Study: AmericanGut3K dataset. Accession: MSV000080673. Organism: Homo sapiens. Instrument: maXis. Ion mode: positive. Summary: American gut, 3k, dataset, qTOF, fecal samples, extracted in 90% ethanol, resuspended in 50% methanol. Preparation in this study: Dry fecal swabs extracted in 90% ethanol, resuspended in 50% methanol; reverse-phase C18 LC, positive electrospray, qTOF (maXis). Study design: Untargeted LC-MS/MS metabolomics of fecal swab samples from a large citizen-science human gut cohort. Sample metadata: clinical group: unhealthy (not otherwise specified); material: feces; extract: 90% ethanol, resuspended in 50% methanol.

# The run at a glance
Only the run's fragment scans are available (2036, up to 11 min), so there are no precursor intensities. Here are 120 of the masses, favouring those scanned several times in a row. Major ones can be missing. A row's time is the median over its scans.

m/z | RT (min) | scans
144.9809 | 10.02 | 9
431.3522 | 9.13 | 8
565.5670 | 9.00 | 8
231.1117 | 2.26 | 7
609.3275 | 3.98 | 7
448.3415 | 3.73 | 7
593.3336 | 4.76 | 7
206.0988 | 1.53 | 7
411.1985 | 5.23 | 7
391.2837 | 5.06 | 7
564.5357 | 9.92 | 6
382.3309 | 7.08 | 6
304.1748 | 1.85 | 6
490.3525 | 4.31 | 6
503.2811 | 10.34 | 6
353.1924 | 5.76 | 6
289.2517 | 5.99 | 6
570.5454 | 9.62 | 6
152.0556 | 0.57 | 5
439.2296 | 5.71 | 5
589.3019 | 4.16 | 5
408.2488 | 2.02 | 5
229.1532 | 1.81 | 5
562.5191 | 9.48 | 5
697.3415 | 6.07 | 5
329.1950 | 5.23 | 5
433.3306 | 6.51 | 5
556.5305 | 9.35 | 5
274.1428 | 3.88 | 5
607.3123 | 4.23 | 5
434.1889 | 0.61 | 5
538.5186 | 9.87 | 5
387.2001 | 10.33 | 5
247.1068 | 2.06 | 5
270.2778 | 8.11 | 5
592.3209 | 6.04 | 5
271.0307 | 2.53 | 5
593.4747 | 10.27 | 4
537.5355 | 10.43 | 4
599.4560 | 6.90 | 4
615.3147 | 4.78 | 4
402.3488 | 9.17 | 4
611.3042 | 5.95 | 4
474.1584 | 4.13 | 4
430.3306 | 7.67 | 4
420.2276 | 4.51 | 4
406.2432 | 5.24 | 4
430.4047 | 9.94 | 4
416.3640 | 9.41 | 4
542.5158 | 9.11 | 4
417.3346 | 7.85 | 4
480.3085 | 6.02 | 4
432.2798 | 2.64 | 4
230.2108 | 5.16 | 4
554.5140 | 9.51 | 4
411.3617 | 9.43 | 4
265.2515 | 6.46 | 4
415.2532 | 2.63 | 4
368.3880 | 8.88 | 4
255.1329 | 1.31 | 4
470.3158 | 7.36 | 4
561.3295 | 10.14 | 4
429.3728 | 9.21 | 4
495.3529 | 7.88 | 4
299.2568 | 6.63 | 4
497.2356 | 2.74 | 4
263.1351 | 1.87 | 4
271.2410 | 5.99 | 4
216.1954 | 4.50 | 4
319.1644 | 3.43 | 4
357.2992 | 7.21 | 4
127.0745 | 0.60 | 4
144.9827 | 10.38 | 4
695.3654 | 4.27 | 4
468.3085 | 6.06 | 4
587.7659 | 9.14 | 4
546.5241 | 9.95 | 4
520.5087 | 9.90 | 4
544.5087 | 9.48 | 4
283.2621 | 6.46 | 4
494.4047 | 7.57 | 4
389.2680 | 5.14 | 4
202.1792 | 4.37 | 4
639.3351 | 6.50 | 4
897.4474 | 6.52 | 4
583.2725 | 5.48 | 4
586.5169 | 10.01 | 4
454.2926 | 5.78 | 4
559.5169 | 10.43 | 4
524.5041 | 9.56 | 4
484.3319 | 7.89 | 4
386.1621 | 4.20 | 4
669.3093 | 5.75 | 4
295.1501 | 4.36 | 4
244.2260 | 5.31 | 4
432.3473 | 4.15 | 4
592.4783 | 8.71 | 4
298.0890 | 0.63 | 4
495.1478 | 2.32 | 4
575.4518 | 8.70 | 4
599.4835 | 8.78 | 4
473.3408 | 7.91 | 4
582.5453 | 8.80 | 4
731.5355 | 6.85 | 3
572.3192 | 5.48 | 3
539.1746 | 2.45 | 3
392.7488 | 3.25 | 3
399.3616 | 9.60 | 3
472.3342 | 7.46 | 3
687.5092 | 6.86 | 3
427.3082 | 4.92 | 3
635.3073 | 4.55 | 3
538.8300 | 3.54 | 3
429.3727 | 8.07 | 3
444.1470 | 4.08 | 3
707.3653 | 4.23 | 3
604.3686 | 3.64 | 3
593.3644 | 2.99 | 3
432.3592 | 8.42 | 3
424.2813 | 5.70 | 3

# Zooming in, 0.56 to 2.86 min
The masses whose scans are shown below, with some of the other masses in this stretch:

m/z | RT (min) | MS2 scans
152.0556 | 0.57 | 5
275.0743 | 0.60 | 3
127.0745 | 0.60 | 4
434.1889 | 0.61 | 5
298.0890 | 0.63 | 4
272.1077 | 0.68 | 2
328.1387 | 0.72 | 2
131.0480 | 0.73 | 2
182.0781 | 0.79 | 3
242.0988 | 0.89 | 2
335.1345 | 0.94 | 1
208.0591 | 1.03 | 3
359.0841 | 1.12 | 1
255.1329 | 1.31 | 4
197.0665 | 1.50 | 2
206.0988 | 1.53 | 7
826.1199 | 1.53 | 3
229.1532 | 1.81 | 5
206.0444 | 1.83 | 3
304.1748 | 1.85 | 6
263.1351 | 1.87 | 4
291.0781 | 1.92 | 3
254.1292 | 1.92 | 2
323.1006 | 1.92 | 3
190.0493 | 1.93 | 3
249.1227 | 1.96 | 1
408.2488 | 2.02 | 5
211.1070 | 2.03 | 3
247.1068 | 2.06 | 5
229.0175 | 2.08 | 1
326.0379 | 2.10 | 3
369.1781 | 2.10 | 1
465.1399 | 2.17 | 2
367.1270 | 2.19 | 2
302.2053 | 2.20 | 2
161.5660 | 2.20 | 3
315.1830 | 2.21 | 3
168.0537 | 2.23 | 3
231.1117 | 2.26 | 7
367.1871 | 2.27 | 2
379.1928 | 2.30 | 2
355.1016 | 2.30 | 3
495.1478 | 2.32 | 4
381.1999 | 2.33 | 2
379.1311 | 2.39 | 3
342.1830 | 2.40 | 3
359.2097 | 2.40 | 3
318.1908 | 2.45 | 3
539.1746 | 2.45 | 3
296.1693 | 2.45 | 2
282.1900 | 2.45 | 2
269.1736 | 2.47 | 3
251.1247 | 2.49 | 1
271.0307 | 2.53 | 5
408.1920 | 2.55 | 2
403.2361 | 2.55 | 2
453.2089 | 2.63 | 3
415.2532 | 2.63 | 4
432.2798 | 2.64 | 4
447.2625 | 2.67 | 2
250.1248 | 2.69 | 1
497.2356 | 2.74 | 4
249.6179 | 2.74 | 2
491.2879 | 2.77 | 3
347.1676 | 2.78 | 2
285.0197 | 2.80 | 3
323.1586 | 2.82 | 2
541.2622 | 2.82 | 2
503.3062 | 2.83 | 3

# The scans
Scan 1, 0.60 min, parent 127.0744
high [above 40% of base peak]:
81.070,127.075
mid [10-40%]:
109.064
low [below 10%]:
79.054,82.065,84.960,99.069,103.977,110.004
The ion is C7H11O2+.
Peaks:
127.075 = precursor
109.064 = C7H9O+ loss of H2O
81.070 = C6H9+ loss of CH2O2

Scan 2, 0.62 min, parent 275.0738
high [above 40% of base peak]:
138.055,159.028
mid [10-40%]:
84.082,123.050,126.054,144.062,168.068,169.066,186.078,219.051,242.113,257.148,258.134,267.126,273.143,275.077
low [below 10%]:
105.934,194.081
[M+Na]+ of C10H12N4O4; best candidate, uncertain: Deoxyinosine, O=c1[nH]cnc2c1ncn2C1CC(O)C(CO)O1. A better scan would help confirm this.
Peaks:
219.051 = C9H7N4O3+
159.028 = C5H4N4NaO+ loss of C5H8O3
138.055 = C7H8NO2+ loss of C3H4N3NaO2
126.054 = C6H8NO2+ loss of C4H4N3NaO2
Chance of each structure for C10H12N4O4 [M+Na]+:
Deoxyinosine, O=c1[nH]cnc2c1ncn2C1CC(O)C(CO)O1, p=0.54
O=c1[nH]cnc2c1ncn2C1OC(CO)CC1O, p=0.04
something else, p=0.42

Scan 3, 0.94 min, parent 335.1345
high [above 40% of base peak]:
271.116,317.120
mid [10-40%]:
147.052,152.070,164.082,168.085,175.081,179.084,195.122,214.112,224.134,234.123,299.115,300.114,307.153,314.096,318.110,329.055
Tentative composition C15H19N4O5+.

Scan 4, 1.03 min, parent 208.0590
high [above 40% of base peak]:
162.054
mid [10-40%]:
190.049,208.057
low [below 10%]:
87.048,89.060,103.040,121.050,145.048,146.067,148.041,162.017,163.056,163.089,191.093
Likely formula C10H9NO4 ([M+H]+, ion C10H10NO4+).
Peaks:
208.057 = precursor
190.049 = C10H8NO3+ loss of H2O
162.054 = C9H8NO2+ loss of CH2O2
Chance of each structure for C10H9NO4 [M+H]+:
2-(6-hydroxy-2-oxo-1,3-dihydroindol-3-yl)acetic acid, O=C(O)CC1C(=O)Nc2cc(O)ccc21, p=0.08
2-(7-hydroxy-2-oxo-1,3-dihydroindol-3-yl)acetic acid, O=C(O)CC1C(=O)Nc2c(O)cccc21, p=0.07
2-(5-hydroxy-2-oxo-1,3-dihydroindol-3-yl)acetic acid, O=C(O)CC1C(=O)Nc2ccc(O)cc21 (in silico), p=0.05
something else, p=0.80

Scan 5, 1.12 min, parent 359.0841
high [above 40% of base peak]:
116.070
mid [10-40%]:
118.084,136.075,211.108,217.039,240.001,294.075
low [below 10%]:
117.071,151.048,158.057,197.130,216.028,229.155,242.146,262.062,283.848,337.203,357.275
Fragments with one fitting formula: 136.075 C8H10NO+, 116.070 C5H10NO2+. Often a marker: 136.075 (tyrosine immonium); isomers are possible. No formula scored well. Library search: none.

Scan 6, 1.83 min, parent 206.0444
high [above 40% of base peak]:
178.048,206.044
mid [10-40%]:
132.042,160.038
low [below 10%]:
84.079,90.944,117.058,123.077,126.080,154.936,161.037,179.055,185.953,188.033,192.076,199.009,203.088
Neutral losses: CO to 178.048, CH2O2 to 160.038. No formula scored well. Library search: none.

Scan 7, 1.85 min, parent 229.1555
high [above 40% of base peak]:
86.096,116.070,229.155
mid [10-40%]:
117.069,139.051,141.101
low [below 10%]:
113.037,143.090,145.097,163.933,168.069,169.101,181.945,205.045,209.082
Likely formula C11H20N2O3 ([M+H]+, ion C11H21N2O3+).
Peaks:
229.155 = precursor
145.097 = C6H13N2O2+ loss of C5H8O
141.101 = C7H13N2O+ loss of C4H8O2
117.069 = C9H9+
116.070 = C5H10NO2+ loss of C6H11NO
113.037 = C9H5+
86.096 = C5H12N+ loss of C6H9NO3

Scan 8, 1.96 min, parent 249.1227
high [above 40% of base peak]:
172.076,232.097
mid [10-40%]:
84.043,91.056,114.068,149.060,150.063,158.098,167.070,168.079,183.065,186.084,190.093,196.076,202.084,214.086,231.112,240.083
Tentative composition C13H17N2O3+. A better scan would help confirm this.

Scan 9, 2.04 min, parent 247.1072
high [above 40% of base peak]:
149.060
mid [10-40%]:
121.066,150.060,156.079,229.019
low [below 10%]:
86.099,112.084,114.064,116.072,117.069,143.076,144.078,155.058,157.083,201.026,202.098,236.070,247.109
Likely formula C13H14N2O3 ([M+H]+, ion C13H15N2O3+).
Peaks:
247.109 = precursor
156.079 = C11H10N+ loss of C2H5NO3
149.060 = C9H9O2+ loss of C4H6N2O
117.069 = C9H9+ loss of C4H6N2O3

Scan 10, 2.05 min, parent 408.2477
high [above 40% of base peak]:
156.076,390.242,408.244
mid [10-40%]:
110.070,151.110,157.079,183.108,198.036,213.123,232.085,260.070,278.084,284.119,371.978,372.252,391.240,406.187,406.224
Fragments with one fitting formula: 156.076 C6H10N3O2+. No formula scored well. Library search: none.

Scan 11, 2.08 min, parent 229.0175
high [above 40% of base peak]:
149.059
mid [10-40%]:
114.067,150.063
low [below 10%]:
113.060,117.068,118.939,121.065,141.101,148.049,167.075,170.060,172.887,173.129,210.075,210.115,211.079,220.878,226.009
Neutral losses: SO3 to 149.059. Fragments with one fitting formula: 121.065 C8H9O+. No formula scored well. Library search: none.

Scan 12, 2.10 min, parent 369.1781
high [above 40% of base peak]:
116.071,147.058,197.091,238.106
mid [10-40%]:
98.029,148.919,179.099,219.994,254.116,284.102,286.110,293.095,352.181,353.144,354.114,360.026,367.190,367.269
Fragments with one fitting formula: 116.071 C5H10NO2+. No formula scored well. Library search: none.

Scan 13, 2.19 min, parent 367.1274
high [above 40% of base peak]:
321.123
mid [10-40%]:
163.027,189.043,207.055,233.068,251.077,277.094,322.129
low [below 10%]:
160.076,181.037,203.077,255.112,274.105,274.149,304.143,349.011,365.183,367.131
Likely formula C20H18N2O5 ([M+H]+, ion C20H19N2O5+).
Peaks:
367.131 = precursor
321.123 = C19H17N2O3+ loss of CH2O2
277.094 = C14H15NO5+•
274.105 = C15H16NO4+ loss of C5H3NO
255.112 = C15H15N2O2+ loss of C5H4O3
251.077 = C12H13NO5+•
233.068 = C12H11NO4+•
207.055 = C13H7N2O+ loss of C7H12O4
160.076 = C10H10NO+

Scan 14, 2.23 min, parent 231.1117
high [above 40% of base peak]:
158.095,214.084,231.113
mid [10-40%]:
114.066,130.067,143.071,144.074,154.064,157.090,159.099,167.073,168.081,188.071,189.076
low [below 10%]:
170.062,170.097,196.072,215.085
Level 3: C13H14N2O2 | [M+H]+ | Tetrahydroharman-3-carboxylic acid or isomer | CC1NC(C(=O)O)Cc2c1[nH]c1ccccc21. (Alkaloids and derivatives / Harmala alkaloids).
Peaks:
231.113 = precursor
214.084 = C13H12NO2+ loss of NH3
188.071 = C11H10NO2+ loss of C2H5N
170.097 = C12H12N+ loss of CH3NO2
158.095 = C11H12N+ loss of C2H3NO2
154.064 = C11H8N+ loss of C2H7NO2
143.071 = C10H9N+•

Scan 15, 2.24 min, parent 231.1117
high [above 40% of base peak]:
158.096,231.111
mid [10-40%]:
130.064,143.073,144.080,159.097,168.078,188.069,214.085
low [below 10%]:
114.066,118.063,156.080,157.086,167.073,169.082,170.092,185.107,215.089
[M+H]+ of C13H14N2O2. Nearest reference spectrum Tetrahydroharman-3-carboxylic acid, CC1NC(C(=O)O)Cc2c1[nH]c1ccccc21; the fit is partial, so an isomer is as likely.
Peaks:
231.111 = precursor
214.085 = C13H12NO2+ loss of NH3
188.069 = C11H10NO2+ loss of C2H5N
185.107 = C12H13N2+ loss of CH2O2
158.096 = C11H12N+ loss of C2H3NO2
156.080 = C11H10N+ loss of C2H5NO2
144.080 = C10H10N+ loss of C3H5NO2
143.073 = C10H9N+•
130.064 = C9H8N+ loss of C4H7NO2

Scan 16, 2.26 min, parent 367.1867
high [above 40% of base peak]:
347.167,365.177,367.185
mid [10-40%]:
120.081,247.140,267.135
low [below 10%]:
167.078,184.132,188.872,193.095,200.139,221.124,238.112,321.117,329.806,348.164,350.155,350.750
Fragments with one fitting formula: 120.081 C8H10N+. Often a marker: 120.081 (phenylalanine immonium); isomers are possible. No formula scored well. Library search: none.

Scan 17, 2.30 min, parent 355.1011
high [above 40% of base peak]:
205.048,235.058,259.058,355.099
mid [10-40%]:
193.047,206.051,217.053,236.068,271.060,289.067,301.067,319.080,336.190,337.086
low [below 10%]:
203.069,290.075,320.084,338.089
[M+H]+ of C16H18O9; best candidate, uncertain: Biflorin, Cc1cc(=O)c2c(O)c(C3OC(CO)C(O)C(O)C3O)c(O)cc2o1.
Peaks:
355.099 = precursor
319.080 = C16H15O7+ loss of 2 H2O
289.067 = C15H13O6+
271.060 = C15H11O5+
259.058 = C14H11O5+
235.058 = C12H11O5+ loss of C4H8O4
205.048 = C11H9O4+ loss of C5H10O5
203.069 = C12H11O3+ loss of C4H8O6
Chance of each structure for C16H18O9 [M+H]+:
Biflorin, Cc1cc(=O)c2c(O)c(C3OC(CO)C(O)C(O)C3O)c(O)cc2o1, p=0.57
Isobiflorin, Cc1cc(=O)c2c(O)cc(O)c(C3OC(CO)C(O)C(O)C3O)c2o1, p=0.05
something else, p=0.38

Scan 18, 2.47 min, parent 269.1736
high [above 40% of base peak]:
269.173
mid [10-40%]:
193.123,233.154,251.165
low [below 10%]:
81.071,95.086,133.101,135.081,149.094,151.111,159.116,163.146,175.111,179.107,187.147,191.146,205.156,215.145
The ion is C15H25O4+.
Peaks:
269.173 = precursor
251.165 = C15H23O3+ loss of H2O
233.154 = C15H21O2+ loss of 2 H2O
187.147 = C14H19+
179.107 = C11H15O2+ loss of C4H10O2
175.111 = C12H15O+
159.116 = C12H15+
151.111 = C10H15O+ loss of C5H10O3
135.081 = C9H11O+ loss of C6H14O3
133.101 = C10H13+ loss of C5H12O4

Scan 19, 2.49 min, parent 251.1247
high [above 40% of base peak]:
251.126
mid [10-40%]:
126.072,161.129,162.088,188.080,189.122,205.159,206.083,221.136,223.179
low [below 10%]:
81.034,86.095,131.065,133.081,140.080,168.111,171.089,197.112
Fragments with one fitting formula: 140.080 C6H10N3O+, 81.034 C5H5O+. No formula scored well. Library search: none.

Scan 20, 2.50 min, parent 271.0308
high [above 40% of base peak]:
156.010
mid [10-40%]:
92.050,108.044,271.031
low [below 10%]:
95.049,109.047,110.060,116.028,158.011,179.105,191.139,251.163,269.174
Level 3: C9H10N4O2S2 | [M+H]+ | sulfamethizole or isomer | Cc1nnc(NS(=O)(=O)c2ccc(N)cc2)s1.
Peaks:
271.031 = precursor
156.010 = C6H6NO2S+ loss of C3H5N3S
116.028 = C3H6N3S+ loss of C6H5NO2S
110.060 = C6H8NO+ loss of C3H3N3OS2
108.044 = C6H6NO+ loss of C3H5N3OS2
92.050 = C6H6N+ loss of C3H5N3O2S2

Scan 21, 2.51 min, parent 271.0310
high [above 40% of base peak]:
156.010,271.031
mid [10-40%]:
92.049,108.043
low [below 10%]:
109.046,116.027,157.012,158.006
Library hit: sulfamethizole; C9H10N4O2S2; [M+H]+; Cc1nnc(NS(=O)(=O)c2ccc(N)cc2)s1. (Benzene and substituted derivatives).
Peaks:
271.031 = precursor
156.010 = C6H6NO2S+ from *S(=O)(=O)c1ccc(N)cc1
116.027 = C3H6N3S+ loss of C6H5NO2S
108.043 = C6H6NO+ loss of C3H5N3OS2
92.049 = C6H6N+ from *c1ccc(N)cc1

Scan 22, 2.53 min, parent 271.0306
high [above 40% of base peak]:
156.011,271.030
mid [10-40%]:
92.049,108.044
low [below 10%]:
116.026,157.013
sulfamethizole, C9H10N4O2S2, [M+H]+, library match (level 2). SMILES Cc1nnc(NS(=O)(=O)c2ccc(N)cc2)s1.
Peaks:
271.030 = precursor
156.011 = C6H6NO2S+ from *S(=O)(=O)c1ccc(N)cc1
116.026 = C3H6N3S+ loss of C6H5NO2S
108.044 = C6H6NO+ loss of C3H5N3OS2
92.049 = C6H6N+ from *c1ccc(N)cc1

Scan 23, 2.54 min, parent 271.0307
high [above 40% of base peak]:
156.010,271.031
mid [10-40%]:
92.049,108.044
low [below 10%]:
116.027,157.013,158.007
Putatively sulfamethizole (C9H10N4O2S2, [M+H]+): O=S(=O)(Nc1nnc(C)s1)c1ccc(N)cc1.
Peaks:
271.031 = precursor
156.010 = C6H6NO2S+ from *S(=O)(=O)c1ccc(N)cc1
116.027 = C3H6N3S+ loss of C6H5NO2S
108.044 = C6H6NO+ loss of C3H5N3OS2
92.049 = C6H6N+ from *c1ccc(N)cc1

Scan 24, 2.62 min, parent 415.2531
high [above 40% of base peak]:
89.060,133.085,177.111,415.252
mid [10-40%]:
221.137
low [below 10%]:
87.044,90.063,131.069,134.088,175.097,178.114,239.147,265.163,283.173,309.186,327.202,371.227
Neutral formula C18H38O10 ([M+H]+); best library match Nonaethylene glycol, SMILES OCCOCCOCCOCCOCCOCCOCCOCCOCCO.
Peaks:
415.252 = precursor
371.227 = C16H35O9+ loss of C2H4O
283.173 = C12H27O7+ from *OCCOCCOCCOCCOCCOCCO
265.163 = C12H25O6+ from *CCOCCOCCOCCOCCOCCO
239.147 = C10H23O6+ from *OCCOCCOCCOCCOCCO
221.137 = C10H21O5+ from *CCOCCOCCOCCOCCO
177.111 = C8H17O4+ from *CCOCCOCCOCCO
175.097 = C8H15O4+
133.085 = C6H13O3+ from *CCOCCOCCO
131.069 = C6H11O3+
89.060 = C4H9O2+ from *CCOCCO
87.044 = C4H7O2+

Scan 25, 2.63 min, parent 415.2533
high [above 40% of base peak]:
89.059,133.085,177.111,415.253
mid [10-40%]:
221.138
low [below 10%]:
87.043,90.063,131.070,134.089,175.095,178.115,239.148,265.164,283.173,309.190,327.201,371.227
Level 2: Nonaethylene glycol | C18H38O10 | [M+H]+ | OCCOCCOCCOCCOCCOCCOCCOCCOCCO.
Peaks:
415.253 = precursor
371.227 = C16H35O9+ loss of C2H4O
327.201 = C14H31O8+ from *OCCOCCOCCOCCOCCOCCOCCO
309.190 = C14H29O7+ from *CCOCCOCCOCCOCCOCCOCCO
283.173 = C12H27O7+ from *OCCOCCOCCOCCOCCOCCO
265.164 = C12H25O6+ from *CCOCCOCCOCCOCCOCCO
239.148 = C10H23O6+ from *OCCOCCOCCOCCOCCO
221.138 = C10H21O5+ from *CCOCCOCCOCCOCCO
177.111 = C8H17O4+ from *CCOCCOCCOCCO
175.095 = C8H15O4+
133.085 = C6H13O3+ from *CCOCCOCCO
131.070 = C6H11O3+
89.059 = C4H9O2+ from *CCOCCO
87.043 = C4H7O2+

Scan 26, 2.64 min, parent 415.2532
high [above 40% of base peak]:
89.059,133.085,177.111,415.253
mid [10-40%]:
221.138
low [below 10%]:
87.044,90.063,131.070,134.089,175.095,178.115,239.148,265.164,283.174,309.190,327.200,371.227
C18H38O10, seen as [M+H]+. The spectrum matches Nonaethylene glycol, C(COCCOCCOCCOCCOCCOCCO)OCCOCCO (MSI level 2). Compound class: Organic oxygen compounds / Organooxygen compounds.
Peaks:
415.253 = precursor
371.227 = C16H35O9+ loss of C2H4O
327.200 = C14H31O8+ from *OCCOCCOCCOCCOCCOCCOCCO
309.190 = C14H29O7+ from *CCOCCOCCOCCOCCOCCOCCO
283.174 = C12H27O7+ from *OCCOCCOCCOCCOCCOCCO
265.164 = C12H25O6+ from *CCOCCOCCOCCOCCOCCO
239.148 = C10H23O6+ from *OCCOCCOCCOCCOCCO
221.138 = C10H21O5+ from *CCOCCOCCOCCOCCO
177.111 = C8H17O4+ from *CCOCCOCCOCCO
175.095 = C8H15O4+
133.085 = C6H13O3+ from *CCOCCOCCO
131.070 = C6H11O3+
89.059 = C4H9O2+ from *CCOCCO
87.044 = C4H7O2+

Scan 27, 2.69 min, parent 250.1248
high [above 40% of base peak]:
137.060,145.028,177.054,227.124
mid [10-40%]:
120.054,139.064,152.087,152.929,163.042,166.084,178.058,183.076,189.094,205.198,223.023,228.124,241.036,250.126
No formula scored well. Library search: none.

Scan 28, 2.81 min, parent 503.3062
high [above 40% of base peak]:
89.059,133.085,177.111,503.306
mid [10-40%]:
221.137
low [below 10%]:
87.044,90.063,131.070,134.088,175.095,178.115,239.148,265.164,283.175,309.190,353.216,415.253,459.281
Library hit: undecaethylene glycol; C22H46O12; [M+H]+; O(CCO)CCOCCOCCOCCOCCOCCOCCOCCOCCOCCO.
Peaks:
503.306 = precursor
283.175 = C12H27O7+ from *OCCOCCOCCOCCOCCOCCO
265.164 = C12H25O6+ from *CCOCCOCCOCCOCCOCCO
239.148 = C10H23O6+ from *OCCOCCOCCOCCOCCO
221.137 = C10H21O5+ from *CCOCCOCCOCCOCCO
177.111 = C8H17O4+ from *CCOCCOCCOCCO
175.095 = C8H15O4+
133.085 = C6H13O3+ from *CCOCCOCCO
131.070 = C6H11O3+
89.059 = C4H9O2+ from *CCOCCO
87.044 = C4H7O2+

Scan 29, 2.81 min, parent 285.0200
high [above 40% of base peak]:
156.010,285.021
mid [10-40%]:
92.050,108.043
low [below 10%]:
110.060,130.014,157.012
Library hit: Sulfachloropyridazine; C10H9ClN4O2S; [M+H]+; Nc1ccc(S(=O)(=O)Nc2ccc(Cl)nn2)cc1. The isomer Sulfaclozine (Nc1ccc(S(=O)(=O)Nc2cncc(Cl)n2)cc1) fits about as well. Belongs to Benzenoids / Benzene and substituted derivatives.
Peaks:
285.021 = precursor
156.010 = C6H6NO2S+ loss of C4H4ClN3
110.060 = C6H8NO+ loss of C4H2ClN3OS
108.043 = C6H6NO+ loss of C4H4ClN3OS

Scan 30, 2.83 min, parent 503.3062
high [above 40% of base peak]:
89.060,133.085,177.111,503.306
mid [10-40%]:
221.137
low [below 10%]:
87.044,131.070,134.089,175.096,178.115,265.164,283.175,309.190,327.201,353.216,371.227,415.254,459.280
[M+H]+, C22H46O12, OCCOCCOCCOCCOCCOCCOCCOCCOCCOCCOCCO, undecaethylene glycol [level 2].
Peaks:
503.306 = precursor
327.201 = C14H31O8+ from *OCCOCCOCCOCCOCCOCCOCCO
283.175 = C12H27O7+ from *OCCOCCOCCOCCOCCOCCO
265.164 = C12H25O6+ from *CCOCCOCCOCCOCCOCCO
221.137 = C10H21O5+ from *CCOCCOCCOCCOCCO
177.111 = C8H17O4+ from *CCOCCOCCOCCO
175.096 = C8H15O4+
133.085 = C6H13O3+ from *CCOCCOCCO
131.070 = C6H11O3+
89.060 = C4H9O2+ from *CCOCCO
87.044 = C4H7O2+

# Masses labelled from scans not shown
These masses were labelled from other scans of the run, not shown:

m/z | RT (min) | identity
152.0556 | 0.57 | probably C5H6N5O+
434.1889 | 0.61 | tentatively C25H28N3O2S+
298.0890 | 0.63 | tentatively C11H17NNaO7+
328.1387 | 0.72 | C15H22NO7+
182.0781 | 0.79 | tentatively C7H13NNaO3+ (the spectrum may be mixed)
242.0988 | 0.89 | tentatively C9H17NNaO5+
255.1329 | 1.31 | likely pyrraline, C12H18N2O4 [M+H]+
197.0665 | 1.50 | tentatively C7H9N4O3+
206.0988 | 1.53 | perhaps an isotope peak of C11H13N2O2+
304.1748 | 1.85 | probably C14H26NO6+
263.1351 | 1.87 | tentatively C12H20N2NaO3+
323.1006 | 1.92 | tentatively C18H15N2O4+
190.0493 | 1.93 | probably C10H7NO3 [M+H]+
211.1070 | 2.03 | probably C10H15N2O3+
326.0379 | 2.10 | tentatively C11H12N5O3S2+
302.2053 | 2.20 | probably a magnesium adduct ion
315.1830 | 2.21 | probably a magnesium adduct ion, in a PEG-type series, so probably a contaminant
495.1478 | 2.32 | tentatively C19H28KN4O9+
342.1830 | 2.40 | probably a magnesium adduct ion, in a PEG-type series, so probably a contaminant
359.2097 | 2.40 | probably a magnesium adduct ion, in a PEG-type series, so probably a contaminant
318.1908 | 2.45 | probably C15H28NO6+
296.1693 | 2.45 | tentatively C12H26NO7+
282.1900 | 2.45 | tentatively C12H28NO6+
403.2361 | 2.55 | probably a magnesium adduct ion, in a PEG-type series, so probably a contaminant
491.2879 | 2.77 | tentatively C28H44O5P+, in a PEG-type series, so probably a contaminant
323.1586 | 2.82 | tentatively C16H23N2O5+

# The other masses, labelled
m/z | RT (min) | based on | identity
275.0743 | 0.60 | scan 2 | tentatively Deoxyinosine, C10H12N4O4 [M+Na]+
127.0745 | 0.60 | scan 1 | C7H11O2+
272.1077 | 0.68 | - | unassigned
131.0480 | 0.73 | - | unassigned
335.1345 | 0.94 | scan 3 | tentatively C15H19N4O5+
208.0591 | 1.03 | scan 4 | probably C10H9NO4 [M+H]+
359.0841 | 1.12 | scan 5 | unassigned
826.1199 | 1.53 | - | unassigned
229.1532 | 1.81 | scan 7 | probably C11H20N2O3 [M+H]+
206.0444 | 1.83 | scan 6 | unassigned
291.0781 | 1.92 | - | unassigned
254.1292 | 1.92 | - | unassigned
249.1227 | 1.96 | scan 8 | tentatively C13H17N2O3+
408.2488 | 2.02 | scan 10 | unassigned
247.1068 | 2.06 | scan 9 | probably C13H14N2O3 [M+H]+
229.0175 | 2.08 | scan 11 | unassigned
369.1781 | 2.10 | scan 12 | unassigned
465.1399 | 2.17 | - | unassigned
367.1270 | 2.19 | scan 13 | probably C20H18N2O5 [M+H]+
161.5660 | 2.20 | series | likely an ethoxylated polymer, one of a series 44.026 Da apart in neutral mass
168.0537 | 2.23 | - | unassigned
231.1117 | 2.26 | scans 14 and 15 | tentatively Tetrahydroharman-3-carboxylic acid or an isomer, C13H14N2O2 [M+H]+
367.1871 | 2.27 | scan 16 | unassigned
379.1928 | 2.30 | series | likely an ethoxylated polymer, one of a series 44.026 Da apart in neutral mass
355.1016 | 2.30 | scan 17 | tentatively Biflorin, C16H18O9 [M+H]+
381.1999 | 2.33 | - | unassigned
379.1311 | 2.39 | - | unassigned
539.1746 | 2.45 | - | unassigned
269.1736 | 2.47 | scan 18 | C15H25O4+
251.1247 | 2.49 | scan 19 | unassigned
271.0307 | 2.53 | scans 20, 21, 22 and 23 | putatively sulfamethizole, C9H10N4O2S2 [M+H]+, often an added standard
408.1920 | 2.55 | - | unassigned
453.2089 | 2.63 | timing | probably [M+K]+ of the molecule that gives 415.2532 (putatively Nonaethylene glycol), usually a lab contaminant
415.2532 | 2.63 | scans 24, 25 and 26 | putatively Nonaethylene glycol, C18H38O10 [M+H]+, usually a lab contaminant
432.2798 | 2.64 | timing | probably [M+NH4]+ of the molecule that gives 415.2532 (putatively Nonaethylene glycol), usually a lab contaminant
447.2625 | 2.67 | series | likely an ethoxylated polymer, one of a series 44.026 Da apart in neutral mass
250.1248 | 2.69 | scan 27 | unassigned
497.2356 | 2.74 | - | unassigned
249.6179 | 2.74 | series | likely an ethoxylated polymer, one of a series 44.026 Da apart in neutral mass
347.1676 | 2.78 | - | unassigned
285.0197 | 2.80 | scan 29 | putatively Sulfachloropyridazine or an isomer, C10H9ClN4O2S [M+H]+, often an added standard
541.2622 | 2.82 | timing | probably [M+K]+ of the molecule that gives 503.3062 (putatively undecaethylene glycol), usually a lab contaminant
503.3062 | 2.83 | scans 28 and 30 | putatively undecaethylene glycol, C22H46O12 [M+H]+, usually a lab contaminant

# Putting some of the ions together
- At 2.63 min, 3 masses probably come from one molecule, putatively Nonaethylene glycol (C18H38O10), usually a lab contaminant: 415.2532 [M+H]+, 432.2798 [M+NH4]+ and 453.2089 [M+K]+.
- At 2.83 min, 2 masses probably come from one molecule, putatively undecaethylene glycol (C22H46O12), usually a lab contaminant: 503.3062 [M+H]+ and 541.2622 [M+K]+.